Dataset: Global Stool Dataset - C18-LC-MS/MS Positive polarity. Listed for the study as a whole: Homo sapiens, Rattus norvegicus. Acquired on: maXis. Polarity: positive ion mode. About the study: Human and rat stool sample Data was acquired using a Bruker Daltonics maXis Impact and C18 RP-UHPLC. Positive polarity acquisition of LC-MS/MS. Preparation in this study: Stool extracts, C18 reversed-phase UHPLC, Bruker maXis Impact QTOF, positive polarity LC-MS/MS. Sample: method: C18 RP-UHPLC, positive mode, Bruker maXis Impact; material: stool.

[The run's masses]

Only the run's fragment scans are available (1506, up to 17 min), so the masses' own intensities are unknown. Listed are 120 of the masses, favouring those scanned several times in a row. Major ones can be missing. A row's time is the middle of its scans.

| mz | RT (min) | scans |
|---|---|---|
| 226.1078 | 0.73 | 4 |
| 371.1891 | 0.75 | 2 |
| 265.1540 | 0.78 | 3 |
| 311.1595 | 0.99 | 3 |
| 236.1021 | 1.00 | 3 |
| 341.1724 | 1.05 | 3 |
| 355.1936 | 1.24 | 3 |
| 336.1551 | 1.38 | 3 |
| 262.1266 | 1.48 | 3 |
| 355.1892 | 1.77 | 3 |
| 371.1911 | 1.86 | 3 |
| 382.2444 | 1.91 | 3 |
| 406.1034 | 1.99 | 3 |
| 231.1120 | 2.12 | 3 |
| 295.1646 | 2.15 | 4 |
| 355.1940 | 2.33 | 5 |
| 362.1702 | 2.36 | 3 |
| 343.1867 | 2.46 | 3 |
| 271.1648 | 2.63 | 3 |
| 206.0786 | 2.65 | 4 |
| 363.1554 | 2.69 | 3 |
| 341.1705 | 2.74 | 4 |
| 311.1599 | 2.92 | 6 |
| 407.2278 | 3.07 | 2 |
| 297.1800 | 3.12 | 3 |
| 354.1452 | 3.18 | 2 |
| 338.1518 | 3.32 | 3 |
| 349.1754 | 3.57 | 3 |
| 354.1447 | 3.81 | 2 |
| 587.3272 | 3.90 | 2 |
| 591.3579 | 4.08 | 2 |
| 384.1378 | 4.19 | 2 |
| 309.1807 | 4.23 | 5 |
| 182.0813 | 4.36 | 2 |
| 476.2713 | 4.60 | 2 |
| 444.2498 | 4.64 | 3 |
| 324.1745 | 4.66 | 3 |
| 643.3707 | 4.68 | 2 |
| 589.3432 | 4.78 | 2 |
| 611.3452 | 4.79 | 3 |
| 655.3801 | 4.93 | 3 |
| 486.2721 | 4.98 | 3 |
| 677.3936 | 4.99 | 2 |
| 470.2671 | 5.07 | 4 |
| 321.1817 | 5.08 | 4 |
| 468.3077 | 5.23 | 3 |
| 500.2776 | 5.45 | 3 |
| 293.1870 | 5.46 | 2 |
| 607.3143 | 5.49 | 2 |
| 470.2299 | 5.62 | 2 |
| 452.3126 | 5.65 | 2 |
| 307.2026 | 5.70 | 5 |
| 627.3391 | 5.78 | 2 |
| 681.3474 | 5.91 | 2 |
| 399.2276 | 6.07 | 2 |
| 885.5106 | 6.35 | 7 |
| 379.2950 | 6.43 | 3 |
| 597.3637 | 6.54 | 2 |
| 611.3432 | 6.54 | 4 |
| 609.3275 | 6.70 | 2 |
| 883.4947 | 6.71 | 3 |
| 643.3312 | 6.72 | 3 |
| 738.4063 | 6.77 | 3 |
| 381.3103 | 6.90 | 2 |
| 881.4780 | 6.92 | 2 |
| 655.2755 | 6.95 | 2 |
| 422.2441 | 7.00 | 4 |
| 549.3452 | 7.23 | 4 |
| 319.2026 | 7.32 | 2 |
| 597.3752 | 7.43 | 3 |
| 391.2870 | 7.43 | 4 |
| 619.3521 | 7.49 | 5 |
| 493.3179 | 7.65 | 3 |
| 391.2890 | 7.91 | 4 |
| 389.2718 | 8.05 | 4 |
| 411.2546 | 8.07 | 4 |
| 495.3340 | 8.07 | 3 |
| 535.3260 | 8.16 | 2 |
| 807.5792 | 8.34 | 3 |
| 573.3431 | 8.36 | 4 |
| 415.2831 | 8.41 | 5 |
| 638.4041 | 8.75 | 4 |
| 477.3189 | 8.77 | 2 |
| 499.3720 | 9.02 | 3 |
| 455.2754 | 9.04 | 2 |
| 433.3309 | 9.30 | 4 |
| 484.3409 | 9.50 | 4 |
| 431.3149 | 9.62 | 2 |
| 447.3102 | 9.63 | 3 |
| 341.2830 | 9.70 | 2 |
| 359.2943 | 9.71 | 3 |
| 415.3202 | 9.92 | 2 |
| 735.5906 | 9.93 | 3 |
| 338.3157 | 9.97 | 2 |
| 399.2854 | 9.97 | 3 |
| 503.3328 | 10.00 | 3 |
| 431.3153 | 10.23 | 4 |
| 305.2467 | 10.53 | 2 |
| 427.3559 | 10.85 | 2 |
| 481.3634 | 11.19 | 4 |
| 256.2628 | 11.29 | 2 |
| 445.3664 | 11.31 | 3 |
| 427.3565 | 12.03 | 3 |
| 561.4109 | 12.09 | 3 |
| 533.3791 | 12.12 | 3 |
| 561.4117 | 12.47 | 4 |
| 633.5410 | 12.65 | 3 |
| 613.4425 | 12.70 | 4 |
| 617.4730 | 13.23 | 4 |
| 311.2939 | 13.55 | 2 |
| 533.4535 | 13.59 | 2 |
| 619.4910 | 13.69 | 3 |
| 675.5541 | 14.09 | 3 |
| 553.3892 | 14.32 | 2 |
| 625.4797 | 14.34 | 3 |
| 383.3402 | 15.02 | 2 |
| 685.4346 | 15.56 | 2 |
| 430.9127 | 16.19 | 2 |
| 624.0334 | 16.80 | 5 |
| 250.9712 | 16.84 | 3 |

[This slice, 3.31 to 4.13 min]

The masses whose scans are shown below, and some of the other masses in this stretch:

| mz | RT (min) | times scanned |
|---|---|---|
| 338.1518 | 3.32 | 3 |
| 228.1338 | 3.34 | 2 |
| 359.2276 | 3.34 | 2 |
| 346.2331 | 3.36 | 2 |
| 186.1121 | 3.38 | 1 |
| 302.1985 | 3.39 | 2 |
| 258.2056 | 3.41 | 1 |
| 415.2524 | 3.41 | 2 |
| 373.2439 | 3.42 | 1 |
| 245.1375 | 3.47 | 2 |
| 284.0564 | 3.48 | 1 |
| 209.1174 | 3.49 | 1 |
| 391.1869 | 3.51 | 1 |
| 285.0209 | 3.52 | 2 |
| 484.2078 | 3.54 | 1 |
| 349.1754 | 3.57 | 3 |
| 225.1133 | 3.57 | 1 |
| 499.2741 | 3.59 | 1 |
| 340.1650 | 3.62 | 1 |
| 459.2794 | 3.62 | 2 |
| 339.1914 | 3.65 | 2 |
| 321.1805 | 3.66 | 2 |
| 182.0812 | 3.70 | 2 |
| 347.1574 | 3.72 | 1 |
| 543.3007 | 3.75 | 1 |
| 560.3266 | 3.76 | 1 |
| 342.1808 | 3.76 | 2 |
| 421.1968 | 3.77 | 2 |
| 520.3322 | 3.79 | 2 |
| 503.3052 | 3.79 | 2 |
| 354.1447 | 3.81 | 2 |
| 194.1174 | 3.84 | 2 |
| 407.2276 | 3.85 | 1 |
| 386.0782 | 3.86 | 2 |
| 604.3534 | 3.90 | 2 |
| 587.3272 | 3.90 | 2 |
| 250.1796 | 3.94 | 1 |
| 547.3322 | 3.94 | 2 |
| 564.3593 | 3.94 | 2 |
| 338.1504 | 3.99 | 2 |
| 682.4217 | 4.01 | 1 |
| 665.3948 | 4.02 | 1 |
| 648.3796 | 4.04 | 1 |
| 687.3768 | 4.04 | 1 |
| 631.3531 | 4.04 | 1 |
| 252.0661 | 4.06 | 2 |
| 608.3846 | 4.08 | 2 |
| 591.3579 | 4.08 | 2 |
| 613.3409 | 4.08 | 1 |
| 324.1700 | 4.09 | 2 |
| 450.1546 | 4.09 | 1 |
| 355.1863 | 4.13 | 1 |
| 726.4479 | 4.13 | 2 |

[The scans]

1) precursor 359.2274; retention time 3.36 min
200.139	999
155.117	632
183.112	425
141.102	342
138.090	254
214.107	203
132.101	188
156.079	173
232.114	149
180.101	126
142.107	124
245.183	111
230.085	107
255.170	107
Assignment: Tentatively Asn-Ile-Leu, CCC(C)C(NC(=O)C(N)CC(N)=O)C(=O)NC(CC(C)C)C(=O)O or a related isomer (C16H30N4O5, [M+H]+). This scan alone may not settle the call.
Peak assignments: 132.101 C6H14NO2+; 138.090 C8H12NO+; 141.102 C7H13N2O+; 155.117 C8H15N2O+; 156.079 C11H10N+; 183.112 C9H15N2O2+; 200.139 C9H18N3O2+; 214.107 C10H16NO4+; 245.183 C12H25N2O3+; 255.170 C13H23N2O3+

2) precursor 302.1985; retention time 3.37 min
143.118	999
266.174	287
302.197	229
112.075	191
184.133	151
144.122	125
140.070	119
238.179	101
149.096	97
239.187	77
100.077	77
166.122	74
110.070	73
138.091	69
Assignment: Small ions: 100.077 C5H10NO+. Tentative formulas, best first: C14H29N3O2P+, score 0.31. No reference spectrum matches.

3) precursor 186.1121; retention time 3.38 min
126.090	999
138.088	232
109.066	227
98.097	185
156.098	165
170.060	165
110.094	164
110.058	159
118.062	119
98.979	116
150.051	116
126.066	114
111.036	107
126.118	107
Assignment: Tentative composition C9H16NO3+.
Peak assignments: 98.097 C6H12N+ (loss of C3H4O3); 109.066 C7H9O+ (loss of C2H7NO2); 110.058 C6H8NO+ (loss of C3H8O2); 126.090 C7H12NO+ (loss of C2H4O2)

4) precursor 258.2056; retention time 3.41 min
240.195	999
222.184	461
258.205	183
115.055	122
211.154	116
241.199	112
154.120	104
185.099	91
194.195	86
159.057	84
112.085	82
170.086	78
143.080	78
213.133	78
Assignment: Likely formula C14H27NO3 ([M+H]+, ion C14H28NO3+).
Peak assignments: 115.055 C9H7+; 222.184 C14H24NO+ (loss of 2 H2O); 240.195 C14H26NO2+ (loss of H2O); 258.205 C14H28NO3+ (precursor)

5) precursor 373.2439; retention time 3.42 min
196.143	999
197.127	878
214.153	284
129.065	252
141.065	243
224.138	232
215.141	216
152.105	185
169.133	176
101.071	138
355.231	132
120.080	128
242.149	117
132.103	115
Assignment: Tentatively Gln-Ile-Leu, CCC(C)C(NC(=O)C(N)CCC(N)=O)C(=O)NC(CC(C)C)C(=O)O or a related isomer (C17H32N4O5, [M+H]+).
Peak assignments: 101.071 C4H9N2O+; 120.080 C8H10N+; 129.065 C5H9N2O2+; 132.103 C6H14NO2+; 141.065 C6H9N2O2+; 169.133 C9H17N2O+; 196.143 C10H18N3O+; 197.127 C10H17N2O2+; 214.153 C10H20N3O2+; 215.141 C15H19O+; 224.138 C11H18N3O2+; 242.149 C11H20N3O3+; 355.231 C17H31N4O4+ (loss of H2O)

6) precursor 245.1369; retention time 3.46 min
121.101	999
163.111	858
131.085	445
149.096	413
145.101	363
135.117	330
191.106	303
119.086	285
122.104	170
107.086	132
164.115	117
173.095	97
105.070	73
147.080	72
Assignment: Likely formula C12H20O5 ([M+H]+, ion C12H21O5+).
Peak assignments: 105.070 C8H9+; 107.086 C8H11+; 119.086 C9H11+; 121.101 C9H13+; 131.085 C10H11+; 135.117 C10H15+; 145.101 C11H13+; 147.080 C10H11O+; 149.096 C10H13O+; 163.111 C11H15O+; 173.095 C12H13O+; 191.106 C12H15O2+ (loss of 3 H2O)

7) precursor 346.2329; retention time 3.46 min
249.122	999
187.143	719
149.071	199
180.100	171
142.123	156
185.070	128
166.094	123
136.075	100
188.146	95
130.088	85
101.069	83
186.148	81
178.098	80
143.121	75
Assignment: Likely formula C16H31N3O5 ([M+H]+, ion C16H32N3O5+). This scan alone may not settle the call.
Peak assignments: 136.075 C8H10NO+; 142.123 C8H16NO+; 149.071 C8H9N2O+; 178.098 C9H12N3O+; 185.070 C11H9N2O+; 186.148 C10H20NO2+; 187.143 C9H19N2O2+
Possible structures for C16H31N3O5 [M+H]+ (probability): Thr-Ile-Leu, CCC(C)C(NC(=O)C(N)C(C)O)C(=O)NC(CC(C)C)C(=O)O, p=0.08; Thr-Ile-Ile, CCC(C)C(NC(=O)C(NC(=O)C(N)C(C)O)C(C)CC)C(=O)O, p=0.06; Thr-Leu-Ile, CCC(C)C(NC(=O)C(CC(C)C)NC(=O)C(N)C(C)O)C(=O)O, p=0.04; Thr-Leu-Leu, CC(C)CC(NC(=O)C(CC(C)C)NC(=O)C(N)C(C)O)C(=O)O, p=0.04; not listed, p=0.78

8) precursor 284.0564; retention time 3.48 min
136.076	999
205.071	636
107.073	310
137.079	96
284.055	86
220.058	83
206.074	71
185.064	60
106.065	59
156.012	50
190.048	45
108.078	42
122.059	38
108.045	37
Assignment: Tentatively Cc1c(OCC(F)(F)F)ccnc1CS(C)(=O)=O (C10H12F3NO3S, [M+H]+). Class: Pyridines and derivatives.
Peak assignments: 220.058 C9H9F3NO2+ (loss of CH4OS); 284.055 C10H13F3NO3S+ (precursor)
Possible structures for C10H12F3NO3S [M+H]+ (probability): Cc1c(OCC(F)(F)F)ccnc1CS(C)(=O)=O, p=0.53; Cc1c(OCC(F)(F)F)ccnc1CS(=O)CO, p=0.08; not listed, p=0.39

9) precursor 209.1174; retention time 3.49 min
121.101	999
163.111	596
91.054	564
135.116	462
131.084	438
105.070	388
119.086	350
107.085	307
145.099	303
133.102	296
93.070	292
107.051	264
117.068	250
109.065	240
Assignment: Appears at about the same time as scan 6, and the two masses fit one molecule, C12H20O5, as [M+H]+ there and [M+H-2H2O]+ here. That would make the ion C12H17O3+.
Peak assignments: 91.054 C7H7+; 93.070 C7H9+; 105.070 C8H9+; 107.085 C8H11+; 109.065 C7H9O+; 117.068 C9H9+ (loss of C3H8O3); 119.086 C9H11+ (loss of C3H6O3); 121.101 C9H13+ (loss of C3H4O3); 133.102 C10H13+ (loss of C2H4O3); 135.116 C10H15+ (loss of C2H2O3); 163.111 C11H15O+ (loss of CH2O2)

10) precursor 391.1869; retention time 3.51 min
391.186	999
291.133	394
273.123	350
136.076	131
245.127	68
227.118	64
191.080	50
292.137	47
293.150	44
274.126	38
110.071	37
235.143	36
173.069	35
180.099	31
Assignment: Mass differences fit C6H10O4 to 245.127. Tentative formulas, best first: C20H27N2O6+, score 0.74. If right, neutral C20H26N2O6, [M+H]+. If C20H27N2O6+: peaks explained: 293.150 C15H21N2O4+, 291.133 C15H19N2O4+, 273.123 C15H17N2O3+, 245.127 C14H17N2O2+, 235.143 C13H19N2O2+, 227.118 C14H15N2O+, 191.080 C10H11N2O2+, 136.076 C8H10NO+. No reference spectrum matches.

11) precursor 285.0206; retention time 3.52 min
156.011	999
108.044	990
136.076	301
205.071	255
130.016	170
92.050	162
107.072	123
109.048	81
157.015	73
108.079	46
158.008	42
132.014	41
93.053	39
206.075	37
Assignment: Tentatively Sulfachloropyridazine, Nc1ccc(S(=O)(=O)Nc2ccc(Cl)nn2)cc1 (C10H9ClN4O2S, [M+H]+). Class: Benzene and substituted derivatives.
Peak assignments: 92.050 C6H6N+; 108.044 C6H6NO+; 130.016 C4H5ClN3+; 136.076 C8H10NO+; 156.011 C6H6NO2S+; 205.071 C9H9N4O2+ (loss of CHClS)
Possible structures for C10H9ClN4O2S [M+H]+ (probability): Sulfachloropyridazine, Nc1ccc(S(=O)(=O)Nc2ccc(Cl)nn2)cc1, p=0.65; Sulfaclozine, Nc1ccc(S(=O)(=O)Nc2cncc(Cl)n2)cc1, p=0.26; not listed, p=0.09

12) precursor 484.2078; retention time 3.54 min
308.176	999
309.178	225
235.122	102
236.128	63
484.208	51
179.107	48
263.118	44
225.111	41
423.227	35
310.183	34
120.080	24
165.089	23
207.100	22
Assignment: Likely formula C25H29N3O7 ([M+H]+, ion C25H30N3O7+). Class: Azoles.
Peak assignments: 179.107 C11H15O2+; 225.111 C12H17O4+; 235.122 C16H15N2+; 236.128 C13H18NO3+; 263.118 C17H15N2O+; 308.176 C19H22N3O+; 484.208 C25H30N3O7+ (precursor)
Possible structures for C25H29N3O7 [M+H]+ (probability): CCN(C(=O)Cc1c(-c2ccc(C)cc2)nc2ccc(C)cn12)C1OC(C(=O)O)C(O)C(O)C1O (in silico), p=0.23; not listed, p=0.77

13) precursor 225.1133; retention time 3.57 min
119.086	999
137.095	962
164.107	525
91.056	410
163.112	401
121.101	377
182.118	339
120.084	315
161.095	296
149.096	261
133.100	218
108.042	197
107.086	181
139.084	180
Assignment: The ion is C12H17O4+.
Peak assignments: 107.086 C8H11+; 119.086 C9H11+; 121.101 C9H13+; 133.100 C10H13+ (loss of C2H4O4); 137.095 C9H13O+ (loss of C3H4O3); 149.096 C10H13O+ (loss of C2H4O3); 161.095 C11H13O+ (loss of CH2O2 + H2O); 163.112 C11H15O+ (loss of CH2O3)

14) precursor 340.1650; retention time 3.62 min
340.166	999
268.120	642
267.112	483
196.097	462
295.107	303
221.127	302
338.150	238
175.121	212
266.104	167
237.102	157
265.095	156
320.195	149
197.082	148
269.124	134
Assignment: Mass differences fit C2H7N to 295.107. Tentative formulas, best first: C19H22N3O3+, score 0.72. If right, neutral C19H21N3O3, [M+H]+. If C19H22N3O3+: assigned ions: 295.107 C17H15N2O3+, 267.112 C16H15N2O2+, 265.095 C16H13N2O2+, 237.102 C15H13N2O+, 221.127 C12H17N2O2+, 196.097 C10H14NO3+, 175.121 C11H15N2+. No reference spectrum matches.

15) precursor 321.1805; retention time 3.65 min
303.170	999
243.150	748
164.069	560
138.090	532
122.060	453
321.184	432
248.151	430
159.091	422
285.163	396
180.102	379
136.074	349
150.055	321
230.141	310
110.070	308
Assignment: Tentative composition C17H25N2O4+. This scan alone may not settle the call.
Peak assignments: 122.060 C7H8NO+; 136.074 C8H10NO+; 138.090 C8H12NO+; 150.055 C8H8NO2+; 159.091 C10H11N2+; 164.069 C9H10NO2+; 243.150 C15H19N2O+ (loss of C2H6O3); 303.170 C17H23N2O3+ (loss of H2O)

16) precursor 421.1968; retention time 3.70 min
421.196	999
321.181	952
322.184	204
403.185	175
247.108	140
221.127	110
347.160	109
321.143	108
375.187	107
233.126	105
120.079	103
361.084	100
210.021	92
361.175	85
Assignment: Tentative composition C21H29N2O7+.
Peak assignments: 221.127 C12H17N2O2+; 247.108 C13H15N2O3+; 321.143 C16H21N2O5+; 321.181 C17H25N2O4+; 347.160 C18H23N2O5+ (loss of C3H6O2); 361.175 C19H25N2O5+ (loss of C2H4O2); 375.187 C20H27N2O5+ (loss of CH2O2); 403.185 C21H27N2O6+ (loss of H2O); 421.196 C21H29N2O7+ (precursor)

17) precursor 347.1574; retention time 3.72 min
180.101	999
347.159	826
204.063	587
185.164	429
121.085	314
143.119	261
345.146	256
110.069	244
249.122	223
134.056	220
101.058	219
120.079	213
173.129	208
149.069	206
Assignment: Small ions: 143.119 C7H15N2O+, 121.085 C5H13O3+. No confident formula. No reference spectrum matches.

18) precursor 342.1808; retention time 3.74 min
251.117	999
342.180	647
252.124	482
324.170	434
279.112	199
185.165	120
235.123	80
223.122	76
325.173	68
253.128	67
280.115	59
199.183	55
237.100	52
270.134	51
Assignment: Likely formula C19H23N3O3 ([M+H]+, ion C19H24N3O3+). Class: Azoles.
Peak assignments: 223.122 C15H15N2+; 235.123 C16H15N2+; 237.100 C15H13N2O+; 251.117 C16H15N2O+ (loss of C3H9NO2); 279.112 C17H15N2O2+; 324.170 C19H22N3O2+ (loss of H2O); 342.180 C19H24N3O3+ (precursor)

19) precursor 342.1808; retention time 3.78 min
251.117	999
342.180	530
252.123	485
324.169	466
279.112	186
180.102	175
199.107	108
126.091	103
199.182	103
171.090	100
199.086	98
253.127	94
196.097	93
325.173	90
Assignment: Tentative composition C19H24N3O3+.
Peak assignments: 126.091 C7H12NO+; 196.097 C10H14NO3+; 199.086 C12H11N2O+; 199.107 C9H15N2O3+; 251.117 C16H15N2O+ (loss of C3H9NO2); 279.112 C17H15N2O2+; 324.169 C19H22N3O2+ (loss of H2O); 342.180 C19H24N3O3+ (precursor)

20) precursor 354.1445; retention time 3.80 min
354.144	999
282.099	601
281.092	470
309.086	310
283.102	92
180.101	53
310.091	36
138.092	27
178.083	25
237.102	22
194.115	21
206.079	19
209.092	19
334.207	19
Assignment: Likely formula C19H19N3O4 ([M+H]+, ion C19H20N3O4+).
Peak assignments: 138.092 C8H12NO+; 178.083 C5H12N3O4+; 281.092 C16H13N2O3+ (loss of C3H7NO); 309.086 C17H13N2O4+ (loss of C2H7N); 354.144 C19H20N3O4+ (precursor)

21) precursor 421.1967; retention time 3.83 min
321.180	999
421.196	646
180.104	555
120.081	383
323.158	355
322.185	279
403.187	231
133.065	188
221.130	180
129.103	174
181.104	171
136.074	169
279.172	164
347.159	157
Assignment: Mass differences fit H2O to 403.187. Small ions: 120.081 C8H10N+. Possible markers: 120.081 (phenylalanine immonium). No confident formula. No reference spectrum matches.

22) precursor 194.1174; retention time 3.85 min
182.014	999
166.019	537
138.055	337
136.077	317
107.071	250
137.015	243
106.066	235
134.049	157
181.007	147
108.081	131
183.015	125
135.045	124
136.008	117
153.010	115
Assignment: Likely formula C11H15NO2 ([M+H]+, ion C11H16NO2+). Some main peaks are unassigned, so the spectrum may be mixed.

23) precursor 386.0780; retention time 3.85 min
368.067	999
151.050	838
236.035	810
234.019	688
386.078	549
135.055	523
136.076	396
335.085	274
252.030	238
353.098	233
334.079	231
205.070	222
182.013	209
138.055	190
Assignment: Likely formula C16H14F3N3O3S ([M+H]+, ion C16H15F3N3O3S+). Class: Benzimidazoles.
Peak assignments: 368.067 C16H13F3N3O2S+ (loss of H2O); 386.078 C16H15F3N3O3S+ (precursor)
Possible structures for C16H14F3N3O3S [M+H]+ (probability): Cc1c(OCC(F)(F)F)ccnc1CS(=O)c1nc2ccc(O)cc2[nH]1, p=0.15; Cc1c(OCC(F)(F)F)ccnc1CSc1nc2c(O)cc(O)cc2[nH]1 (in silico), p=0.08; not listed, p=0.77

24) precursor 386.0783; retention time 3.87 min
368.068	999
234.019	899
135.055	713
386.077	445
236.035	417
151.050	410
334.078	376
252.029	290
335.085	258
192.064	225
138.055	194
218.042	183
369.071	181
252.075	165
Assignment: Likely formula C16H14F3N3O3S ([M+H]+, ion C16H15F3N3O3S+). Class: Benzimidazoles.
Peak assignments: 334.078 C16H11F3N3O2+; 368.068 C16H13F3N3O2S+ (loss of H2O); 386.077 C16H15F3N3O3S+ (precursor)
Possible structures for C16H14F3N3O3S [M+H]+ (probability): Cc1c(OCC(F)(F)F)ccnc1CS(=O)c1nc2ccc(O)cc2[nH]1, p=0.12; OCc1c(OCC(F)(F)F)ccnc1CSc1nc2c(O)cccc2[nH]1 (in silico), p=0.10; not listed, p=0.78

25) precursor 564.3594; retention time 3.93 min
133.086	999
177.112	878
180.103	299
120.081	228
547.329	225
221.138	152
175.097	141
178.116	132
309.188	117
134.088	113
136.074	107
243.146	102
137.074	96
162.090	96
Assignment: The ion is C24H54NO13+.
Peak assignments: 133.086 C6H13O3+; 162.090 C10H12NO+; 175.097 C8H15O4+; 177.112 C8H17O4+; 221.138 C10H21O5+; 309.188 C14H29O7+; 547.329 C24H51O13+ (loss of NH3)

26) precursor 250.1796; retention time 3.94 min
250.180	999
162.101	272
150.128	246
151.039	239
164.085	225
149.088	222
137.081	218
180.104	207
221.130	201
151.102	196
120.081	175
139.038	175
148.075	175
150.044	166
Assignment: Tentative composition C15H24NO2+. Some main peaks are unassigned, so the spectrum may be mixed.

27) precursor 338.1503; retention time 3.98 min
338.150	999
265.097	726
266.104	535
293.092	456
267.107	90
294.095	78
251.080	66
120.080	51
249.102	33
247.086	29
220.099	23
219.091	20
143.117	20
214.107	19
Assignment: Formula C19H19N3O3, ion [M+H]+. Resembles Zolpidem carboxylic acid (Cc1ccc2nc(-c3ccc(C(=O)O)cc3)c(CC(=O)N(C)C)n2c1) but not peak for peak; possibly an isomer. Belongs to Organoheterocyclic compounds / Azoles.
Peak assignments: 219.091 C15H11N2+; 247.086 C16H11N2O+ (loss of C3H9NO2); 249.102 C16H13N2O+ (loss of C3H7NO2); 265.097 C16H13N2O2+ (loss of C3H7NO); 293.092 C17H13N2O3+ (loss of C2H7N); 338.150 C19H20N3O3+ (precursor)

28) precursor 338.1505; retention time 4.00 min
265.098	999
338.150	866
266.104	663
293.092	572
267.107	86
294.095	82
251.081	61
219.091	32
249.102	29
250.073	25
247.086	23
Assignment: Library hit: Zolpidem carboxylic acid; C19H19N3O3; [M+H]+; Cc1ccc2nc(-c3ccc(C(=O)O)cc3)c(CC(=O)N(C)C)n2c1. Class: Organoheterocyclic compounds > Azoles.
Peak assignments: 219.091 C15H11N2+; 247.086 C16H11N2O+ (loss of C3H9NO2); 249.102 C16H13N2O+ (loss of C3H7NO2); 265.098 C16H13N2O2+ from *Cc1c(-c2ccc(C(=O)O)cc2)nc2ccc(C)cn12; 293.092 C17H13N2O3+ (loss of C2H7N); 338.150 C19H20N3O3+ (precursor)

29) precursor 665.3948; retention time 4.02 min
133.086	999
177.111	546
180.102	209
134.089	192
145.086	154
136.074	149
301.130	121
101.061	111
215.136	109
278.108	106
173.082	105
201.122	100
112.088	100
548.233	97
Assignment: Likely formula C29H60O16 ([M+H]+, ion C29H61O16+). This scan alone may not settle the call.
Peak assignments: 133.086 C6H13O3+; 145.086 C7H13O3+; 173.082 C8H13O4+; 177.111 C8H17O4+; 301.130 C14H21O7+

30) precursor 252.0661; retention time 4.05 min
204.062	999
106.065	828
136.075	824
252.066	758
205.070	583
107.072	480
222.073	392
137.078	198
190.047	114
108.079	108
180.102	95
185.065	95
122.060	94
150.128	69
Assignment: Tentative composition C10H13F3NOS+.
Peak assignments: 108.079 C7H10N+; 122.060 C7H8NO+; 136.075 C8H10NO+; 190.047 C8H7F3NO+ (loss of C2H6S); 204.062 C9H9F3NO+ (loss of CH4S); 252.066 C10H13F3NOS+ (precursor)
Possible structures for C10H12F3NOS [M+H]+ (probability): CSCc1nccc(OCC(F)(F)F)c1C, p=0.22; not listed, p=0.78

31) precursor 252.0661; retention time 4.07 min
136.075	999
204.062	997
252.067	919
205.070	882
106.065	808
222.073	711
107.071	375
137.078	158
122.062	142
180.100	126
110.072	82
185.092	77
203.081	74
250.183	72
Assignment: Tentative composition C10H13F3NOS+.
Peak assignments: 122.062 C4H12NOS+; 136.075 C8H10NO+; 204.062 C9H9F3NO+ (loss of CH4S); 252.067 C10H13F3NOS+ (precursor)
Possible structures for C10H12F3NOS [M+H]+ (probability): CSCc1nccc(OCC(F)(F)F)c1C, p=0.22; not listed, p=0.78

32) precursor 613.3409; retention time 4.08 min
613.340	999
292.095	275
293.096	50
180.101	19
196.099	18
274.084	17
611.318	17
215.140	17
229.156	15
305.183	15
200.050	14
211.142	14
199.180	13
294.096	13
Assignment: HO-PEG13-OH, OCCOCCOCCOCCOCCOCCOCCOCCOCCOCCOCCOCCOCCO; C26H54O14, [M+Na]+. No standard was run. This ion alone may not settle the call.

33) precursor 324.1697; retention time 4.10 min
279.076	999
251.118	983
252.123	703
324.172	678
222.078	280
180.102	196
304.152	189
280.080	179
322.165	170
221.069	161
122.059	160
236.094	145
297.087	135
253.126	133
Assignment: The ion is C19H22N3O2+. Class: Azoles. This scan alone may not settle the call.
Peak assignments: 122.059 C7H8NO+; 221.069 C14H9N2O+; 251.118 C16H15N2O+ (loss of C3H7NO)

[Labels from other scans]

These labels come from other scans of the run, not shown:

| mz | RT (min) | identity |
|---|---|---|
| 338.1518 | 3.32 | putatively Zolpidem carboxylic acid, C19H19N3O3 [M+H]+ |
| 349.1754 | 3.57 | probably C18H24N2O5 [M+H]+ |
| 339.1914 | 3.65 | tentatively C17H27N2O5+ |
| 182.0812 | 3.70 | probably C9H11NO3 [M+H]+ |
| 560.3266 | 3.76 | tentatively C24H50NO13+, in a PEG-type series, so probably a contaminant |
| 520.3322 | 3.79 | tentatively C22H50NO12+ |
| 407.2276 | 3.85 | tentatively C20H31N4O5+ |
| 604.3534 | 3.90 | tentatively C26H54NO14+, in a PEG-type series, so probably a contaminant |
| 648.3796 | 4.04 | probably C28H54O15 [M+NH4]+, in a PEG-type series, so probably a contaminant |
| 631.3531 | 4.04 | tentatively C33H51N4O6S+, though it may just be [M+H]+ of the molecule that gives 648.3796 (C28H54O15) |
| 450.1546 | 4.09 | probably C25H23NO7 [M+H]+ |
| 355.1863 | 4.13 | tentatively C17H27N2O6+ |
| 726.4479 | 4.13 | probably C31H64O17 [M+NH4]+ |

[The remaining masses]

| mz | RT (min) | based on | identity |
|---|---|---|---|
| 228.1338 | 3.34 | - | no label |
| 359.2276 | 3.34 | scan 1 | tentatively Asn-Ile-Leu or an isomer, C16H30N4O5 [M+H]+ |
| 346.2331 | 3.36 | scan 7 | probably C16H31N3O5 [M+H]+ |
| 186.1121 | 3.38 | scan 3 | tentatively C9H16NO3+ |
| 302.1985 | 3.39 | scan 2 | no label |
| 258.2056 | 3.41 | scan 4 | probably C14H27NO3 [M+H]+ |
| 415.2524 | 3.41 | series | probably a PEG-type polymer or detergent, in a series with steps of C2H4O |
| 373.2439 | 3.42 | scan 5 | tentatively Gln-Ile-Leu or an isomer, C17H32N4O5 [M+H]+ |
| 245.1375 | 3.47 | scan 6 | probably C12H20O5 [M+H]+ |
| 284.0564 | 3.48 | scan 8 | tentatively Cc1c(OCC(F)(F)F)ccnc1CS(C)(=O)=O, C10H12F3NO3S [M+H]+ |
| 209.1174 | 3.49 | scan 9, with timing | probably [M+H-2H2O]+ of the molecule that gives 245.1375 (C12H20O5) |
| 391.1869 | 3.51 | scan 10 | no label |
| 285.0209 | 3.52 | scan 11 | tentatively Sulfachloropyridazine, C10H9ClN4O2S [M+H]+, often an added standard |
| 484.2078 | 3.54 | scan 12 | probably C25H29N3O7 [M+H]+ |
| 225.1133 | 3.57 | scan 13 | C12H17O4+ |
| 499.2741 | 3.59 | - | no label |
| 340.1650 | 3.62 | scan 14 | no label |
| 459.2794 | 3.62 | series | probably a PEG-type polymer or detergent, in a series with steps of C2H4O |
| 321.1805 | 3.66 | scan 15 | tentatively C17H25N2O4+ |
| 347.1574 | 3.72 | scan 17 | no label |
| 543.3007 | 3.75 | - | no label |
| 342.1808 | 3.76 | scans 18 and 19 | probably C19H23N3O3 [M+H]+ |
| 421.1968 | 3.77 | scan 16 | tentatively C21H29N2O7+ |
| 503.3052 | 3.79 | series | probably a PEG-type polymer or detergent, in a series with steps of C2H4O |
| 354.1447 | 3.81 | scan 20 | probably C19H19N3O4 [M+H]+ |
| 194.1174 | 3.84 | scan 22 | probably C11H15NO2 [M+H]+ (the spectrum may be mixed) |
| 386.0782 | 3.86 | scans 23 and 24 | probably C16H14F3N3O3S [M+H]+ |
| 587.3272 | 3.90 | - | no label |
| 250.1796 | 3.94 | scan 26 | tentatively C15H24NO2+ (the spectrum may be mixed) |
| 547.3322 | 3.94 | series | probably a PEG-type polymer or detergent, in a series with steps of C2H4O |
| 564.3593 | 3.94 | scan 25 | C24H54NO13+ |
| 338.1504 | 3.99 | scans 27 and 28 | putatively Zolpidem carboxylic acid, C19H19N3O3 [M+H]+ |
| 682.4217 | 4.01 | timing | probably [M+NH4]+ of the molecule that gives 665.3948 (C29H60O16) |
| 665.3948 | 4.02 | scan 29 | probably C29H60O16 [M+H]+ |
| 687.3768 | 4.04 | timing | probably [M+Na]+ of the molecule that gives 665.3948 (C29H60O16) |
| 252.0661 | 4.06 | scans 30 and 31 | tentatively C10H13F3NOS+ |
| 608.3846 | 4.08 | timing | probably [M+NH4]+ of the molecule that gives 613.3409 (likely HO-PEG13-OH), usually a lab contaminant |
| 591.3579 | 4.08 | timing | probably [M+H]+ of the molecule that gives 613.3409 (likely HO-PEG13-OH), usually a lab contaminant |
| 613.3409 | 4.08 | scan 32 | likely HO-PEG13-OH, C26H54O14 [M+Na]+, usually a lab contaminant |
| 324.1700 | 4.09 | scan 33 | probably C19H22N3O2+ |

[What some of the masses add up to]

- At 3.47 min, 2 masses probably come from one molecule, C12H20O5: 245.1375 [M+H]+ and 209.1174 [M+H-2H2O]+.
- At 4.02 min, 3 masses probably come from one molecule, C29H60O16: 665.3948 [M+H]+, 687.3768 [M+Na]+ and 682.4217 [M+NH4]+.
- At 4.08 min, 3 masses probably come from one molecule, likely HO-PEG13-OH (C26H54O14), usually a lab contaminant: 613.3409 [M+Na]+, 591.3579 [M+H]+ and 608.3846 [M+NH4]+.